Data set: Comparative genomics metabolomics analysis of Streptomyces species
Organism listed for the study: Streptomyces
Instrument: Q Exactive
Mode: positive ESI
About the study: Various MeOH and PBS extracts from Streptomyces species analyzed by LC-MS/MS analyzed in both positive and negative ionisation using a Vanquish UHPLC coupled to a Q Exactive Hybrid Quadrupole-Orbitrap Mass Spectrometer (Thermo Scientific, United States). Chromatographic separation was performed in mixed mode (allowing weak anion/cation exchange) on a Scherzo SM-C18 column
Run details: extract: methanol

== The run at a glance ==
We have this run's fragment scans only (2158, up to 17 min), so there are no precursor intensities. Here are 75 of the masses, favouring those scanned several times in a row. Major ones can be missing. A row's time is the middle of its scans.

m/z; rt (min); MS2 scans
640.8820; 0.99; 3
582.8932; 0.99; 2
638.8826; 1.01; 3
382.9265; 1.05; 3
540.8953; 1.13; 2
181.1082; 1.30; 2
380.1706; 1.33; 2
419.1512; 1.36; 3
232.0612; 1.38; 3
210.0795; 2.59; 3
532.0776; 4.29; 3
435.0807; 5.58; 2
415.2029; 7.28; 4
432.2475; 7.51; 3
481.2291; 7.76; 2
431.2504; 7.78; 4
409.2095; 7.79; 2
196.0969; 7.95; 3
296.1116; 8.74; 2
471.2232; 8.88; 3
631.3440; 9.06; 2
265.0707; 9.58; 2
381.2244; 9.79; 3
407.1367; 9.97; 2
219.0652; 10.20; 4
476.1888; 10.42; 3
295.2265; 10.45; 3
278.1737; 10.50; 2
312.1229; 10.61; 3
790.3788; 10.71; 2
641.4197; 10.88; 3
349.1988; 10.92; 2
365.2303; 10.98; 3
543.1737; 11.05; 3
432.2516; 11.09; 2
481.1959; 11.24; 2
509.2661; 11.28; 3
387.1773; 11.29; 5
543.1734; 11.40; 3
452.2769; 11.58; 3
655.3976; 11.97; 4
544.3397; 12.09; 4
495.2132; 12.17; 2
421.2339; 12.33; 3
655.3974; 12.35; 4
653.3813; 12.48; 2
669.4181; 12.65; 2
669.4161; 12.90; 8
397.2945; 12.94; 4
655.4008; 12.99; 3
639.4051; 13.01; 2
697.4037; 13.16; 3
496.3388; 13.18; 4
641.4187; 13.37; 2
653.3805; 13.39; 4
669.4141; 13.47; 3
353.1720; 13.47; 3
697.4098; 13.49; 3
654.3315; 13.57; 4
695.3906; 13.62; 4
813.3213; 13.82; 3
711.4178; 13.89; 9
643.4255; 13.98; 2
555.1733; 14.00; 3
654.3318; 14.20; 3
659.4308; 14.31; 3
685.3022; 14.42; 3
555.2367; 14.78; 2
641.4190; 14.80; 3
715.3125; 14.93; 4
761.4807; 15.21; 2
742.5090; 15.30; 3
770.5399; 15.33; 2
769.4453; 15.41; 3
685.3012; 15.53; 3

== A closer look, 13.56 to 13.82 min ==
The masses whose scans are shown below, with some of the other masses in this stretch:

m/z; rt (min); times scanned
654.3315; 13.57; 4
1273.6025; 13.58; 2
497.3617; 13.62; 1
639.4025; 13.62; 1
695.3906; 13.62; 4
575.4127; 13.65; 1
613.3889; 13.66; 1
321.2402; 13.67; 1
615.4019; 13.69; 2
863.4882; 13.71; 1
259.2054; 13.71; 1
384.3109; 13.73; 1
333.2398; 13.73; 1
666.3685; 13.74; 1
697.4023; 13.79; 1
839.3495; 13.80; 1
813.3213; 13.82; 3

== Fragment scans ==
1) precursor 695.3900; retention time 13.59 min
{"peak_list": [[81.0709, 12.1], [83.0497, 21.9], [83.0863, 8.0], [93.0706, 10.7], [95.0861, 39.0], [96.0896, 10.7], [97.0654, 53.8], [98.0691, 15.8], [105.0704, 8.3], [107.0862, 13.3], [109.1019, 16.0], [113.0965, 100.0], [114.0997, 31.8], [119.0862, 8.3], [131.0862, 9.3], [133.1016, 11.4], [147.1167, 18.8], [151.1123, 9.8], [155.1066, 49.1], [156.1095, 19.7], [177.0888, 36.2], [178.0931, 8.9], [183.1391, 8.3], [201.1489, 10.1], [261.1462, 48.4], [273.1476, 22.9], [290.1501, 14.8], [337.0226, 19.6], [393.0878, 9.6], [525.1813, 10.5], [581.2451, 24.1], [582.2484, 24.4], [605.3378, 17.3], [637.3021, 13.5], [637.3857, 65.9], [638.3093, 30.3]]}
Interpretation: Low-mass fragments fit 155.1066 C9H15O2+, 151.1123 C10H15O+, 133.1016 C10H13+, 131.0862 C10H11+, 119.0862 C9H11+, 113.0965 C7H13O+, 109.1019 C8H13+, 107.0862 C8H11+, 105.0704 C8H9+, 97.0654 C6H9O+, 95.0861 C7H11+, 83.0497 C5H7O+.

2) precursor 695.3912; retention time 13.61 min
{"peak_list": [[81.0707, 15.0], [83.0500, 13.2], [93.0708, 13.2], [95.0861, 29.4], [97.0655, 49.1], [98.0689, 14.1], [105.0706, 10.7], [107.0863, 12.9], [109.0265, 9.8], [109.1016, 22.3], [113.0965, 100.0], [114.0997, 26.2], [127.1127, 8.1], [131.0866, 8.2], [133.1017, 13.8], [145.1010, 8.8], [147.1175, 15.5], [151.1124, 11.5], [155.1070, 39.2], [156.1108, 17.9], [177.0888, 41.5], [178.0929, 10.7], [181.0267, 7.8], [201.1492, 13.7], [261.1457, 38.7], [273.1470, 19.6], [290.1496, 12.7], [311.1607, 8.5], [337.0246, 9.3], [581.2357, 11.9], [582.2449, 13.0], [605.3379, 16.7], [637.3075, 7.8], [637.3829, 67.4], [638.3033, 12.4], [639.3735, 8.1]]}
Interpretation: Low-mass fragments fit 155.1070 C9H15O2+, 151.1124 C10H15O+, 147.1175 C11H15+, 133.1017 C10H13+, 113.0965 C7H13O+, 109.1016 C8H13+, 107.0863 C8H11+, 105.0706 C8H9+, 97.0655 C6H9O+, 95.0861 C7H11+.

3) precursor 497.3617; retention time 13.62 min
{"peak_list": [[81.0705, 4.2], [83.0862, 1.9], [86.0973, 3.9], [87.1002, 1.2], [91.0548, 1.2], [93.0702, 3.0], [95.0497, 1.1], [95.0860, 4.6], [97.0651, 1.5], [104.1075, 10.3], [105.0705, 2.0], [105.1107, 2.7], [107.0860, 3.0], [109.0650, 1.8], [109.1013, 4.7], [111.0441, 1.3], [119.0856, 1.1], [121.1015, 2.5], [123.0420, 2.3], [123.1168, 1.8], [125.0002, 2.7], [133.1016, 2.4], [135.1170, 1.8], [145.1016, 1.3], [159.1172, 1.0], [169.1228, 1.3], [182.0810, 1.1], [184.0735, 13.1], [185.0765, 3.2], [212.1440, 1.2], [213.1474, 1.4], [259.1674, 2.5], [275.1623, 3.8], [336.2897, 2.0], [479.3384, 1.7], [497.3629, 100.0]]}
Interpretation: Low-mass fragments fit 169.1228 C10H17O2+, 159.1172 C12H15+, 145.1016 C11H13+, 135.1170 C10H15+, 133.1016 C10H13+, 123.1168 C9H15+, 121.1015 C9H13+, 119.0856 C9H11+, 111.0441 C6H7O2+, 109.1013 C8H13+, 109.0650 C7H9O+, 107.0860 C8H11+, 105.0705 C8H9+, 104.1075 C5H14NO+, 97.0651 C6H9O+, 95.0860 C7H11+, 95.0497 C6H7O+, 93.0702 C7H9+, 91.0548 C7H7+, 83.0862 C6H11+, 81.0705 C6H9+. Often a marker: 104.1075 (choline); isomers are possible.

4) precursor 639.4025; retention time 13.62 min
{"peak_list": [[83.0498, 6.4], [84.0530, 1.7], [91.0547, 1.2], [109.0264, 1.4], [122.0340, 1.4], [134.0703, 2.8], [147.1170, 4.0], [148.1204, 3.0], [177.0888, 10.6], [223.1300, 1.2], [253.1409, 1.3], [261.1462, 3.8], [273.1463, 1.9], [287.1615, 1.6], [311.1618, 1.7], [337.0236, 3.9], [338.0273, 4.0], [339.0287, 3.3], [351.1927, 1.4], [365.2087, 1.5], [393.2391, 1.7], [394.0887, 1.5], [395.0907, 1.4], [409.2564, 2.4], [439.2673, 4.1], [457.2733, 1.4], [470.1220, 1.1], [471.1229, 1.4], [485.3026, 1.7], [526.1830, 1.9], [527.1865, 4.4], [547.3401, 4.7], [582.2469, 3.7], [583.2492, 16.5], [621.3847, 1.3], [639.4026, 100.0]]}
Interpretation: Low-mass fragments fit 147.1170 C11H15+, 91.0547 C7H7+, 83.0498 C5H7O+.

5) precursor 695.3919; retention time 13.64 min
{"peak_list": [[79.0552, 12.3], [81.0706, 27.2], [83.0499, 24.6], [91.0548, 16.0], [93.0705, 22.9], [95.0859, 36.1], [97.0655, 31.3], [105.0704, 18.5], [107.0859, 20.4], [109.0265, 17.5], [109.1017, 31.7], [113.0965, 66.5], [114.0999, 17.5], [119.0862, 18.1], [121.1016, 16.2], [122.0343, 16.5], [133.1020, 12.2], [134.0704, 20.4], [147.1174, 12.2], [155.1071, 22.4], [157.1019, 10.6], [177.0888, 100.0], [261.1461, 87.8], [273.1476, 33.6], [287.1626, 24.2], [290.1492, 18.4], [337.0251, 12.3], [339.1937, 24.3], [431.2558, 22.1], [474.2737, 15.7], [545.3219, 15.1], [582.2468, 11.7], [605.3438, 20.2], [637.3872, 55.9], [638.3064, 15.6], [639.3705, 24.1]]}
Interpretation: Ranked ion formulas (unconfirmed): C42H56NaO7+ 0.15. Low-mass fragments fit 157.1019 C12H13+, 155.1071 C9H15O2+, 147.1174 C11H15+, 133.1020 C10H13+, 121.1016 C9H13+, 119.0862 C9H11+, 113.0965 C7H13O+, 109.1017 C8H13+, 107.0859 C8H11+, 105.0704 C8H9+, 97.0655 C6H9O+, 95.0859 C7H11+, 93.0705 C7H9+, 91.0548 C7H7+, 83.0499 C5H7O+. Often a marker: 91.0548 (benzyl or tropylium); isomers are possible.

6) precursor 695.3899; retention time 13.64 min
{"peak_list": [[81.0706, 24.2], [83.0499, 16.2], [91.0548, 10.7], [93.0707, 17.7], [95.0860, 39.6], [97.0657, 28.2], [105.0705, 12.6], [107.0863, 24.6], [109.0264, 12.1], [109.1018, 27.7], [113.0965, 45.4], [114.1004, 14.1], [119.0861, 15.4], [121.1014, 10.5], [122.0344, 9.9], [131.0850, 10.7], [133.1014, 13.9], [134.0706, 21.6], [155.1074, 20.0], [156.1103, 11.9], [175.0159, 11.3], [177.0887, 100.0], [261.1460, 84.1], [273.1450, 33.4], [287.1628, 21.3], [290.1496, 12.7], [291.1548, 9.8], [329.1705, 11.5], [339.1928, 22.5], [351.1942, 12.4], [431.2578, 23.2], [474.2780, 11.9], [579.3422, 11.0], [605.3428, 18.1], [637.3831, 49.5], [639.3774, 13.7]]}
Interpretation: Low-mass fragments fit 155.1074 C9H15O2+, 133.1014 C10H13+, 121.1014 C9H13+, 119.0861 C9H11+, 113.0965 C7H13O+, 109.1018 C8H13+, 107.0863 C8H11+, 105.0705 C8H9+, 95.0860 C7H11+, 91.0548 C7H7+.

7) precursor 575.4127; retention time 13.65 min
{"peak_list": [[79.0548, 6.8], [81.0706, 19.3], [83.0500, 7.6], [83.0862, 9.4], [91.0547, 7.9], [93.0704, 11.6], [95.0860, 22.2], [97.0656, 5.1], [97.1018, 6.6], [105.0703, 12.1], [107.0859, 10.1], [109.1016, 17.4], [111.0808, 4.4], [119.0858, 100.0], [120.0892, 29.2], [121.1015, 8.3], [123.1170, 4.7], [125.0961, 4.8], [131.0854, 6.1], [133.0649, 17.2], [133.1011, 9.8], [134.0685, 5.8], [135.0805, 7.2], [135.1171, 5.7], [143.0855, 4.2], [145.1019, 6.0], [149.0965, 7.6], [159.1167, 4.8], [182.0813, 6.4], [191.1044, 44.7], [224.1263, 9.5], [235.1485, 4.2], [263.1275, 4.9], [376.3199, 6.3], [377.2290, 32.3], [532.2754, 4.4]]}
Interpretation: Low-mass fragments fit 149.0965 C10H13O+, 145.1019 C11H13+, 135.1171 C10H15+, 135.0805 C9H11O+, 133.1011 C10H13+, 131.0854 C10H11+, 121.1015 C9H13+, 119.0858 C9H11+, 109.1016 C8H13+, 107.0859 C8H11+, 105.0703 C8H9+, 97.1018 C7H13+, 95.0860 C7H11+, 93.0704 C7H9+, 91.0547 C7H7+, 83.0862 C6H11+, 81.0706 C6H9+, 79.0548 C6H7+.

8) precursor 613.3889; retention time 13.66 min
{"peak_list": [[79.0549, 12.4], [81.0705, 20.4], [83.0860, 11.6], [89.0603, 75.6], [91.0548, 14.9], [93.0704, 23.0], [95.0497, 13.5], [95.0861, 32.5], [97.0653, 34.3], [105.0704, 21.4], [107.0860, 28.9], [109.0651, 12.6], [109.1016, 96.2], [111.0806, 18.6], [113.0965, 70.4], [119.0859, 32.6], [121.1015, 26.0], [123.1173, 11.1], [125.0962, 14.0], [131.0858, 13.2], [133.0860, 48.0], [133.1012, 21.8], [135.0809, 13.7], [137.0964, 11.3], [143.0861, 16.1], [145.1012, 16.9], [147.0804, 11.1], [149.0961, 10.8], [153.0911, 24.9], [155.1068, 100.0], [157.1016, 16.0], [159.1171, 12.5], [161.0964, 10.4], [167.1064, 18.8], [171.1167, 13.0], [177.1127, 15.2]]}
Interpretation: Low-mass fragments fit 159.1171 C12H15+, 157.1016 C12H13+, 155.1068 C9H15O2+, 149.0961 C10H13O+, 147.0804 C10H11O+, 145.1012 C11H13+, 143.0861 C11H11+, 137.0964 C9H13O+, 135.0809 C9H11O+, 133.1012 C10H13+, 133.0860 C6H13O3+, 131.0858 C10H11+, 125.0962 C8H13O+, 123.1173 C9H15+, 121.1015 C9H13+, 119.0859 C9H11+, 113.0965 C7H13O+, 111.0806 C7H11O+, 109.1016 C8H13+, 109.0651 C7H9O+, 107.0860 C8H11+, 105.0704 C8H9+, 97.0653 C6H9O+, 95.0861 C7H11+, 95.0497 C6H7O+, 93.0704 C7H9+, 91.0548 C7H7+, 89.0603 C4H9O2+, 83.0860 C6H11+, 81.0705 C6H9+, 79.0549 C6H7+. Often a marker: 133.0860 (polyethylene glycol unit), 89.0603 (polyethylene glycol unit); isomers are possible.

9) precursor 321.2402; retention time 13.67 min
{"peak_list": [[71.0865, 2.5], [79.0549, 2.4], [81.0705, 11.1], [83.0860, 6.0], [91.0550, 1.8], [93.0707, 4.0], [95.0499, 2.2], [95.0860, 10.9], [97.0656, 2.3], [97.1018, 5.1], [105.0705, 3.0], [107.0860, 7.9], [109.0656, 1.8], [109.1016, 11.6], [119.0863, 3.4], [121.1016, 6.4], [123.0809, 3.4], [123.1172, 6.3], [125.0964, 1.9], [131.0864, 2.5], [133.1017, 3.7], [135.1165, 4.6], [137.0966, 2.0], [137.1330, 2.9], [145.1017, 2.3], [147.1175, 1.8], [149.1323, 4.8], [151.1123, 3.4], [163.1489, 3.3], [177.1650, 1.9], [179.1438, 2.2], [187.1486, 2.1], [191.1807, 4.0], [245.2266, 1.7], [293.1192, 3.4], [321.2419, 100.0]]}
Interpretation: Ion formula probably C18H34NaO3+. This scan alone may not settle the call.
Assigned peaks:
321.2419 C18H34NaO3+ (precursor)
245.2266 C18H29+
191.1807 C14H23+
179.1438 C12H19O+
177.1650 C13H21+
163.1489 C12H19+
151.1123 C10H15O+
149.1323 C11H17+
147.1175 C11H15+
145.1017 C11H13+
137.1330 C10H17+
137.0966 C9H13O+
135.1165 C10H15+
133.1017 C10H13+
131.0864 C10H11+
125.0964 C8H13O+
123.1172 C9H15+
123.0809 C8H11O+
121.1016 C9H13+
119.0863 C9H11+
109.1016 C8H13+
109.0656 C7H9O+
107.0860 C8H11+
105.0705 C8H9+
97.1018 C7H13+
97.0656 C6H9O+
95.0860 C7H11+
95.0499 C6H7O+
93.0707 C7H9+
91.0550 C7H7+
83.0860 C6H11+
81.0705 C6H9+
79.0549 C6H7+
71.0865 C5H11+

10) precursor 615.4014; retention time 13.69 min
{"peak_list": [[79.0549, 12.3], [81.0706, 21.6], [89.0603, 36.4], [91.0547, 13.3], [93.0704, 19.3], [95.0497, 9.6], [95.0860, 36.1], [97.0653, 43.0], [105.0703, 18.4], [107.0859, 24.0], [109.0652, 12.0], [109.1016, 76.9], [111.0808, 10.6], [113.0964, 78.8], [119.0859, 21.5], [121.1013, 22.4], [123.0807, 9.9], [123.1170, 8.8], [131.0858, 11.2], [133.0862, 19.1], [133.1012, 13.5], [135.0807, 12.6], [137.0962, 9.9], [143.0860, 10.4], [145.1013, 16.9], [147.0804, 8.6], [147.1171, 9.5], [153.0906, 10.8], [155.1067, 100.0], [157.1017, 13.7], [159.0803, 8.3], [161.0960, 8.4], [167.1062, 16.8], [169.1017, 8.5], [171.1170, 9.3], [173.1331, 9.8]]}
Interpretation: Ion C40H55O5+, likely [M+H]+ of C40H54O5; structure open.
Assigned peaks:
173.1331 C13H17+
171.1170 C13H15+
169.1017 C13H13+
167.1062 C10H15O2+
161.0960 C11H13O+
159.0803 C11H11O+
157.1017 C12H13+
155.1067 C9H15O2+
153.0906 C9H13O2+
147.1171 C11H15+
147.0804 C10H11O+
145.1013 C11H13+
143.0860 C11H11+
137.0962 C9H13O+
135.0807 C9H11O+
133.1012 C10H13+
131.0858 C10H11+
123.1170 C9H15+
123.0807 C8H11O+
121.1013 C9H13+
119.0859 C9H11+
113.0964 C7H13O+
111.0808 C7H11O+
109.1016 C8H13+
109.0652 C7H9O+
107.0859 C8H11+
105.0703 C8H9+
97.0653 C6H9O+
95.0860 C7H11+
95.0497 C6H7O+
93.0704 C7H9+
91.0547 C7H7+
81.0706 C6H9+
79.0549 C6H7+

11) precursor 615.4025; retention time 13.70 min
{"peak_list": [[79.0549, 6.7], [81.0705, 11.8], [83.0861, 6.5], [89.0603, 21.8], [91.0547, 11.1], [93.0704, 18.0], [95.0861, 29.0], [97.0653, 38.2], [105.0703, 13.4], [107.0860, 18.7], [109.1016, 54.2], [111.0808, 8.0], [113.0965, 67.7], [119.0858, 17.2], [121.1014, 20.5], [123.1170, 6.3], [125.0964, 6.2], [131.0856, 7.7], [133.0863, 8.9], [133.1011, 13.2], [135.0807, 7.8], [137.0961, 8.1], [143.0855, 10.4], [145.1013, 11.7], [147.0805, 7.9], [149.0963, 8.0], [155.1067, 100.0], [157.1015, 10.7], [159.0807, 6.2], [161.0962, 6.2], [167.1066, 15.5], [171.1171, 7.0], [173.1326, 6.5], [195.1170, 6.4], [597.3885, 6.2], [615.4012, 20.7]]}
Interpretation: Ion C40H55O5+, likely [M+H]+ of C40H54O5; structure open.
Assigned peaks:
615.4012 C40H55O5+ (precursor)
195.1170 C15H15+
173.1326 C13H17+
171.1171 C13H15+
167.1066 C10H15O2+
161.0962 C11H13O+
159.0807 C11H11O+
157.1015 C12H13+
155.1067 C9H15O2+
149.0963 C10H13O+
147.0805 C10H11O+
145.1013 C11H13+
143.0855 C11H11+
137.0961 C9H13O+
135.0807 C9H11O+
133.1011 C10H13+
131.0856 C10H11+
125.0964 C8H13O+
123.1170 C9H15+
121.1014 C9H13+
119.0858 C9H11+
113.0965 C7H13O+
111.0808 C7H11O+
109.1016 C8H13+
107.0860 C8H11+
105.0703 C8H9+
97.0653 C6H9O+
95.0861 C7H11+
93.0704 C7H9+
91.0547 C7H7+
83.0861 C6H11+
81.0705 C6H9+
79.0549 C6H7+

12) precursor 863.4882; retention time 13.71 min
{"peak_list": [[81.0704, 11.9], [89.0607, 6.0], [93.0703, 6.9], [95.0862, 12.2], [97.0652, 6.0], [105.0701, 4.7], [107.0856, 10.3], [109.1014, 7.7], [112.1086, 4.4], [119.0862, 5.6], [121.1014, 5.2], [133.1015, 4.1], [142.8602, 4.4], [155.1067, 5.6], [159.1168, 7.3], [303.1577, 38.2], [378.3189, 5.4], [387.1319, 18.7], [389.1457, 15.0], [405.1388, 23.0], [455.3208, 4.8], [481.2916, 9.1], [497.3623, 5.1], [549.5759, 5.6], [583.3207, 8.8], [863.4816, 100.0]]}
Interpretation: Low-mass fragments fit 159.1168 C12H15+, 155.1067 C9H15O2+, 133.1015 C10H13+, 121.1014 C9H13+, 119.0862 C9H11+, 109.1014 C8H13+, 107.0856 C8H11+, 105.0701 C8H9+, 97.0652 C6H9O+, 95.0862 C7H11+, 93.0703 C7H9+, 81.0704 C6H9+.

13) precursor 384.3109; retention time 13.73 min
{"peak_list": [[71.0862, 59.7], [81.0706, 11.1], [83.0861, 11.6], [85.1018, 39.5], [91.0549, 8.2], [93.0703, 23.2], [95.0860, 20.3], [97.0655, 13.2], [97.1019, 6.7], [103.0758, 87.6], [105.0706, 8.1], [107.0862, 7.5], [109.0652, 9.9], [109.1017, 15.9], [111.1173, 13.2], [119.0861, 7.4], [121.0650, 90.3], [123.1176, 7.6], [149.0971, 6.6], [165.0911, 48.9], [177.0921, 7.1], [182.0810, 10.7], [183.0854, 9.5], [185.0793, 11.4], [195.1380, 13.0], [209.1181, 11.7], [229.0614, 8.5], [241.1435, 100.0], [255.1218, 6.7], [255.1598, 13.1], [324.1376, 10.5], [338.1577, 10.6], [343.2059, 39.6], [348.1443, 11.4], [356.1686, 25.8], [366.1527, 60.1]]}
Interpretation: Ion C22H42NO4+, likely [M+NH4]+ of C22H38O4; structure open. This scan alone may not settle the call.
Candidates for C22H38O4 [M+NH4]+, with the chance of each:
CCCCCCC(C)(C)c1ccc(OCCOCCOCCOC)cc1 (in silico) (0.12)
something else (0.88)
Assigned peaks:
255.1598 C14H23O4+
241.1435 C13H21O4+
209.1181 C12H17O3+
195.1380 C12H19O2+
182.0810 C9H12NO3+
177.0921 C11H13O2+
165.0911 C10H13O2+
149.0971 C10H13O+
123.1176 C9H15+
121.0650 C8H9O+
119.0861 C9H11+
111.1173 C8H15+
109.1017 C8H13+
109.0652 C7H9O+
107.0862 C8H11+
105.0706 C8H9+
103.0758 C5H11O2+
97.1019 C7H13+
97.0655 C6H9O+
95.0860 C7H11+
93.0703 C7H9+
91.0549 C7H7+
85.1018 C6H13+
83.0861 C6H11+
81.0706 C6H9+
71.0862 C5H11+

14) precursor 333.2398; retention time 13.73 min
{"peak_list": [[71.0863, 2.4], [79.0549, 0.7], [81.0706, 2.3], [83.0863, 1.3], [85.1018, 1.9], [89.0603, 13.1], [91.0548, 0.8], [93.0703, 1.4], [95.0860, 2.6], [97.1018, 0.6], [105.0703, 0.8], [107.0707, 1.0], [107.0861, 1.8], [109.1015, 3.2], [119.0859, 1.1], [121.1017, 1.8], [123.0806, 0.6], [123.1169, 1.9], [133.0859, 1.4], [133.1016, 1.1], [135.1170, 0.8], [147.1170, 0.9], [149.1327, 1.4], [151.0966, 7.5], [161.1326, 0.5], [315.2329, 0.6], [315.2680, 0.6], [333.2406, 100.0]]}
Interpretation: Ion formula C19H34NaO3+; adduct and structure open. This ion alone may not settle the call.
Assigned peaks:
333.2406 C19H34NaO3+ (precursor)
161.1326 C12H17+
149.1327 C11H17+
147.1170 C11H15+
135.1170 C10H15+
133.1016 C10H13+
123.1169 C9H15+
123.0806 C8H11O+
121.1017 C9H13+
119.0859 C9H11+
109.1015 C8H13+
107.0861 C8H11+
107.0707 C4H11O3+
105.0703 C8H9+
97.1018 C7H13+
95.0860 C7H11+
93.0703 C7H9+
91.0548 C7H7+
85.1018 C6H13+
83.0863 C6H11+
81.0706 C6H9+
79.0549 C6H7+
71.0863 C5H11+

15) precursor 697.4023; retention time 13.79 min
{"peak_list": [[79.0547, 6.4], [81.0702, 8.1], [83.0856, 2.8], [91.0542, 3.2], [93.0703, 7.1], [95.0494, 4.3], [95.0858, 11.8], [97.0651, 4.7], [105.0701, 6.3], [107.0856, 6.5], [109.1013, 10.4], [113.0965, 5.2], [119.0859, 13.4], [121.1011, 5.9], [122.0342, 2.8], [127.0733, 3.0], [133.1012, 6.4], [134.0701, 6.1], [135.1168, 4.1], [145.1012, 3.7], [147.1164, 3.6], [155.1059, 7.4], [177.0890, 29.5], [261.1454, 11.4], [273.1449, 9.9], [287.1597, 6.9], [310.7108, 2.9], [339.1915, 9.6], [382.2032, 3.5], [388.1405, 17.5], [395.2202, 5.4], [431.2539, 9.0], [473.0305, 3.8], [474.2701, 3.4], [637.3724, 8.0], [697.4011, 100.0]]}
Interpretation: Low-mass fragments fit 145.1012 C11H13+, 135.1168 C10H15+, 133.1012 C10H13+, 121.1011 C9H13+, 119.0859 C9H11+, 113.0965 C7H13O+, 109.1013 C8H13+, 107.0856 C8H11+, 105.0701 C8H9+, 97.0651 C6H9O+, 95.0858 C7H11+, 95.0494 C6H7O+, 93.0703 C7H9+, 91.0542 C7H7+, 83.0856 C6H11+, 81.0702 C6H9+, 79.0547 C6H7+.

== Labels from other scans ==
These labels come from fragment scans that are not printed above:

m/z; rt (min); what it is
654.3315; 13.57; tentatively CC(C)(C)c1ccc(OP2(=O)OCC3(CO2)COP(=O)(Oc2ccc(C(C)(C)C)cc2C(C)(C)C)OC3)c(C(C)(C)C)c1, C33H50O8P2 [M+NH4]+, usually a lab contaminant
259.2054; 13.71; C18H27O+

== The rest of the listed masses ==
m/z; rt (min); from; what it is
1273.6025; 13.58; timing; probably [2M+H]+ of the molecule that gives 654.3315 (C33H50O8P2), usually a lab contaminant
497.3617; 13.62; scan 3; unknown
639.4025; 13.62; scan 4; unknown
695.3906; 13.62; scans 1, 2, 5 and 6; unknown
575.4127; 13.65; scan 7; unknown
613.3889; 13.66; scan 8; unknown
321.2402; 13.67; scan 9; tentatively C18H34NaO3+
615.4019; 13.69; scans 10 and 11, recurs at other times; probably C40H54O5 [M+H]+ (perhaps background, or a peak's tail)
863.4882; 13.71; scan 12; unknown
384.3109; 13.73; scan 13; probably C22H38O4 [M+NH4]+
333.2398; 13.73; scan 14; probably C19H34NaO3+
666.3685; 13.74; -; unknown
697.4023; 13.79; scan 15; unknown
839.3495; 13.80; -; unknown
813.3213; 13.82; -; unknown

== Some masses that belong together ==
- At 13.57 min, 2 masses probably come from one molecule, tentatively CC(C)(C)c1ccc(OP2(=O)OCC3(CO2)COP(=O)(Oc2ccc(C(C)(C)C)cc2C(C)(C)C)OC3)c(C(C)(C)C)c1 (C33H50O8P2), usually a lab contaminant: 654.3315 [M+NH4]+ and 1273.6025 [2M+H]+.